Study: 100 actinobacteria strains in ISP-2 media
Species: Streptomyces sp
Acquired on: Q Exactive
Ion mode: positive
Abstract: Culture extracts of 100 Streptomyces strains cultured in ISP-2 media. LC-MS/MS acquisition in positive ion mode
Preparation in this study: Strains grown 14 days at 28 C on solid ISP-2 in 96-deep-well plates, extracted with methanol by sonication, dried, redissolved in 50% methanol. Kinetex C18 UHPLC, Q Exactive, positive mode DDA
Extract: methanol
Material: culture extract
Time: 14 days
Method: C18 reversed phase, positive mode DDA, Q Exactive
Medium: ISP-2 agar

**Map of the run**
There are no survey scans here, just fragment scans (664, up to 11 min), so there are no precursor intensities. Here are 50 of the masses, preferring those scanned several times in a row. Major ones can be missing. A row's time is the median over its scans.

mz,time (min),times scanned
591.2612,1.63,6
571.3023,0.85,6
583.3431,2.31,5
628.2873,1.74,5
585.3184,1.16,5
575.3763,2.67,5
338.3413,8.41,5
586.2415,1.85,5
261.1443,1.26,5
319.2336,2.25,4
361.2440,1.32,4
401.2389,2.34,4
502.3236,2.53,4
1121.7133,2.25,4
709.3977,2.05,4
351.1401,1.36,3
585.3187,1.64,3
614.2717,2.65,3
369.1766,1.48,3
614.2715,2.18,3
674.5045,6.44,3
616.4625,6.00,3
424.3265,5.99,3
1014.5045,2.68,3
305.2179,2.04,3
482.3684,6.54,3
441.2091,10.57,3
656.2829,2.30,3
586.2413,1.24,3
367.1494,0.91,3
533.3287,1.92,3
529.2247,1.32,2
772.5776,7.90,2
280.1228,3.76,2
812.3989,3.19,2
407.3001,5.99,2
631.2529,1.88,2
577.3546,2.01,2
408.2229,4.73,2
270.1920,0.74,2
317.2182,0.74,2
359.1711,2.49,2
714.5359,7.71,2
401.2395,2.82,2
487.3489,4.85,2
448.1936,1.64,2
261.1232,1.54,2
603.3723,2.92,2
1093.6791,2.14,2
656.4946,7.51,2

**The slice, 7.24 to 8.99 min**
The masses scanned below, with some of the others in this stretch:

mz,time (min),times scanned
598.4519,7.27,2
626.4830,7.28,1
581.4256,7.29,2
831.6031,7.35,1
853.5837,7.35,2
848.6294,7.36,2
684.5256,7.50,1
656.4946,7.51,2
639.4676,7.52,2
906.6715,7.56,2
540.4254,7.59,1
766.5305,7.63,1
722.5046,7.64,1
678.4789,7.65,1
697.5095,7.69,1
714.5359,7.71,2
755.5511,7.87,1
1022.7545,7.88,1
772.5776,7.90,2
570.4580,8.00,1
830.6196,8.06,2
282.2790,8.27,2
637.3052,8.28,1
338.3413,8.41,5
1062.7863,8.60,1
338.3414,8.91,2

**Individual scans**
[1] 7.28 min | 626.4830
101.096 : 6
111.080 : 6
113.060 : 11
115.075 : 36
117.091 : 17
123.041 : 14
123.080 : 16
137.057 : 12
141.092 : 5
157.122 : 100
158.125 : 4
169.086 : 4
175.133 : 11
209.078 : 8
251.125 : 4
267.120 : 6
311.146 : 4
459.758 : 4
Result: Small ions: 157.122 C9H17O2+, 123.080 C8H11O+, 117.091 C6H13O2+, 115.075 C6H11O2+, 113.060 C6H9O2+, 111.080 C7H11O+, 101.096 C6H13O+. Formula: undetermined. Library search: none.

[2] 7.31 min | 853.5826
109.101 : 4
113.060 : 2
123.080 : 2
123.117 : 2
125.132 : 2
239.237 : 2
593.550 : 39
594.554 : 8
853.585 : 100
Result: Ion formula probably C42H86NaO15+. Another ion of the same compound would help confirm this.

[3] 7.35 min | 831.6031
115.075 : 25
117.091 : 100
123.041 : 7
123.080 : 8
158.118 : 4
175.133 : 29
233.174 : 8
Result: Tentatively CC(O)COC(C)COC(C)COC(C)COC(C)COC(C)COC(C)COC(C)COC(C)COC(C)COC(C)COC(C)COC(C)COC(C)CO (C42H86O15, [M+H]+).
Assigned peaks: 115.075 C6H11O2+; 117.091 C6H13O2+; 123.080 C8H11O+; 175.133 C9H19O3+; 233.174 C12H25O4+
Candidates for C42H86O15 [M+H]+, with the chance of each: CC(O)COC(C)COC(C)COC(C)COC(C)COC(C)COC(C)COC(C)COC(C)COC(C)COC(C)COC(C)COC(C)COC(C)CO, p=56%; other, p=44%

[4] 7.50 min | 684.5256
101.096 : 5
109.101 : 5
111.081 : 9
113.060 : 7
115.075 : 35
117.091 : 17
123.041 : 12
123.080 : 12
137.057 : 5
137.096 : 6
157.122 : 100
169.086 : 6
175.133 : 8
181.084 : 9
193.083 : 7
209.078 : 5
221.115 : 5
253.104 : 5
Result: Small ions: 169.086 C9H13O3+, 157.122 C9H17O2+, 137.096 C9H13O+, 123.080 C8H11O+, 117.091 C6H13O2+, 115.075 C6H11O2+, 113.060 C6H9O2+, 111.081 C7H11O+, 101.096 C6H13O+. Formula: undetermined. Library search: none.

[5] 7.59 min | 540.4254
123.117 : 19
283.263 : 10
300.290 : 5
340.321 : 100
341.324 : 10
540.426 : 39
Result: Composition C31H58NO6+; not identified further.
Assigned peaks: 123.117 C9H15+; 283.263 C18H35O2+; 300.290 C18H38NO2+; 340.321 C21H42NO2+; 540.426 C31H58NO6+ precursor

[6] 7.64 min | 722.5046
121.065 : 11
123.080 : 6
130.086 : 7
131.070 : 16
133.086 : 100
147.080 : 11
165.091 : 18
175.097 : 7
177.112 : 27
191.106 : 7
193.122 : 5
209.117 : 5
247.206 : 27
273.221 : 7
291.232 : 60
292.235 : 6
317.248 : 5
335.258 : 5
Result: Composition C37H72NO12+; not identified further.
Assigned peaks: 121.065 C8H9O+; 123.080 C8H11O+; 131.070 C6H11O3+; 133.086 C6H13O3+; 147.080 C10H11O+; 165.091 C10H13O2+; 175.097 C8H15O4+; 177.112 C8H17O4+; 191.106 C12H15O2+; 193.122 C12H17O2+; 209.117 C12H17O3+; 247.206 C17H27O+; 273.221 C19H29O+; 291.232 C19H31O2+; 317.248 C21H33O2+; 335.258 C21H35O3+

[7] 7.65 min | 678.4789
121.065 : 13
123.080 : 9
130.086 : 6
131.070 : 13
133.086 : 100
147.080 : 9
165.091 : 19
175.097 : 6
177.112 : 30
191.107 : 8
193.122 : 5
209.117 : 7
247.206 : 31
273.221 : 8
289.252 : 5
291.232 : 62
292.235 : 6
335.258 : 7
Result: Composition C35H68NO11+; not identified further.
Assigned peaks: 121.065 C8H9O+; 123.080 C8H11O+; 131.070 C6H11O3+; 133.086 C6H13O3+; 147.080 C10H11O+; 165.091 C10H13O2+; 175.097 C8H15O4+; 177.112 C8H17O4+; 191.107 C12H15O2+; 193.122 C12H17O2+; 209.117 C12H17O3+; 247.206 C17H27O+; 273.221 C19H29O+; 289.252 C20H33O+; 291.232 C19H31O2+; 335.258 C21H35O3+

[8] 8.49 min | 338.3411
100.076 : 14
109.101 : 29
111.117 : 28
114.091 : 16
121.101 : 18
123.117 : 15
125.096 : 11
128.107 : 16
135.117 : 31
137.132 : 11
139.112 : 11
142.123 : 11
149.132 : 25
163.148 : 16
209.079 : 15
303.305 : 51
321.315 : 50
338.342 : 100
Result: Composition C22H44NO+; not identified further.
Assigned peaks: 100.076 C5H10NO+; 109.101 C8H13+; 111.117 C8H15+; 114.091 C6H12NO+; 121.101 C9H13+; 123.117 C9H15+; 125.096 C8H13O+; 128.107 C7H14NO+; 135.117 C10H15+; 137.132 C10H17+; 139.112 C9H15O+; 142.123 C8H16NO+; 149.132 C11H17+; 163.148 C12H19+; 303.305 C22H39+ (loss of H2O + NH3); 321.315 C22H41O+ (loss of NH3); 338.342 C22H44NO+ precursor

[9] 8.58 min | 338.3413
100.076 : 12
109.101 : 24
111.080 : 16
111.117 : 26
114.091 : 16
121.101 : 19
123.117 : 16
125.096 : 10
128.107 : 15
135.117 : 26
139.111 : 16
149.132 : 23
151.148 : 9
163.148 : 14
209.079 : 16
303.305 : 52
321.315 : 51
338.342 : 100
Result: C22H43NO, [M+H]+: FA 22:1 amide or an isomer (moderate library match).
Assigned peaks: 109.101 C8H13+; 111.117 C8H15+; 114.091 C6H12NO+; 121.101 C9H13+; 123.117 C9H15+; 128.107 C7H14NO+; 135.117 C10H15+; 139.111 C9H15O+; 149.132 C11H17+; 151.148 C11H19+; 163.148 C12H19+; 303.305 C22H39+ (loss of H2O + NH3); 321.315 C22H41O+ (loss of NH3); 338.342 C22H44NO+ precursor

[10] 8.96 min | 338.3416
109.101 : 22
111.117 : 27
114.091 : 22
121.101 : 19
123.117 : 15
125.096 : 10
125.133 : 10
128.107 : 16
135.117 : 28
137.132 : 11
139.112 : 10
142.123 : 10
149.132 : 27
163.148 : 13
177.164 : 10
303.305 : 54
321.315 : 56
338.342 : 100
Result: C22H43NO, seen as [M+H]+: FA 22:1 amide. Double-bond position and branching are not determined.
Assigned peaks: 109.101 C8H13+; 111.117 C8H15+; 114.091 C6H12NO+; 121.101 C9H13+; 123.117 C9H15+; 125.133 C9H17+; 128.107 C7H14NO+; 135.117 C10H15+; 137.132 C10H17+; 139.112 C9H15O+; 142.123 C8H16NO+; 149.132 C11H17+; 163.148 C12H19+; 177.164 C13H21+; 303.305 C22H39+ (loss of H2O + NH3); 321.315 C22H41O+ (loss of NH3); 338.342 C22H44NO+ precursor

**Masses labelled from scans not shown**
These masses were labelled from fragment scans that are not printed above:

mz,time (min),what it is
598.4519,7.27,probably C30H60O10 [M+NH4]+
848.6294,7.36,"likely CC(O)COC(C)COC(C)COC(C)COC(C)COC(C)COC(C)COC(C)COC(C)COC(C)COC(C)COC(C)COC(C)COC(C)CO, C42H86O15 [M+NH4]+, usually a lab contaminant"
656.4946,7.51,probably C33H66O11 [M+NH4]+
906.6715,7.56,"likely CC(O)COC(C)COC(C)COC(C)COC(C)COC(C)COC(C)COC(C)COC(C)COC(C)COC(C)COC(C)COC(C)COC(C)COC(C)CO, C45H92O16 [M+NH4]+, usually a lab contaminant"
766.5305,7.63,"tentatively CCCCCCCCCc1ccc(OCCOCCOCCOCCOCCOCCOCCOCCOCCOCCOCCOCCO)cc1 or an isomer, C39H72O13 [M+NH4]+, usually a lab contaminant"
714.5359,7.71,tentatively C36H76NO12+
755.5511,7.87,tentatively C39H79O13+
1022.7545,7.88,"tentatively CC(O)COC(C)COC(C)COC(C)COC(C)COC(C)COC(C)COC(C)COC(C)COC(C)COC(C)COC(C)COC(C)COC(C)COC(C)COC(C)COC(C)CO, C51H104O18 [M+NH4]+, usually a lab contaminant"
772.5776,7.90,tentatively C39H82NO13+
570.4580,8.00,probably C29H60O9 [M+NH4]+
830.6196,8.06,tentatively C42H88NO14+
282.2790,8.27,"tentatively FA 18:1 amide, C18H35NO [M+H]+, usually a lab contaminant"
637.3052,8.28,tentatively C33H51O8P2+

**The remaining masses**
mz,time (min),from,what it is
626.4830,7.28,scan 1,unknown
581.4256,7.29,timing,probably [M+H]+ of the molecule that gives 598.4519 (C30H60O10)
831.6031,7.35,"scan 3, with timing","probably [M+H]+ of the molecule that gives 848.6294 (C42H86O15), usually a lab contaminant"
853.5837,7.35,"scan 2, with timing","probably [M+Na]+ of the molecule that gives 848.6294 (C42H86O15), usually a lab contaminant"
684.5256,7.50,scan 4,unknown
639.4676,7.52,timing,probably [M+H]+ of the molecule that gives 656.4946 (C33H66O11)
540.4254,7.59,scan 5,C31H58NO6+
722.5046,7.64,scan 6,"C37H72NO12+, in a PEG-type series, so probably a contaminant"
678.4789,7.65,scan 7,"C35H68NO11+, in a PEG-type series, so probably a contaminant"
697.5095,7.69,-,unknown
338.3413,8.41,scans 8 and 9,"tentatively FA 22:1 amide or an isomer, C22H43NO [M+H]+, usually a lab contaminant"
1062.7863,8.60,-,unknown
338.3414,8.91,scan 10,"putatively FA 22:1 amide, C22H43NO [M+H]+, usually a lab contaminant"

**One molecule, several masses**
- At 7.27 min, 2 masses probably come from one molecule, C30H60O10: 598.4519 [M+NH4]+ and 581.4256 [M+H]+.
- At 7.36 min, 3 masses probably come from one molecule, likely CC(O)COC(C)COC(C)COC(C)COC(C)COC(C)COC(C)COC(C)COC(C)COC(C)COC(C)COC(C)COC(C)COC(C)CO (C42H86O15), usually a lab contaminant: 848.6294 [M+NH4]+, 831.6031 [M+H]+ and 853.5837 [M+Na]+.
- At 7.51 min, 2 masses probably come from one molecule, C33H66O11: 656.4946 [M+NH4]+ and 639.4676 [M+H]+.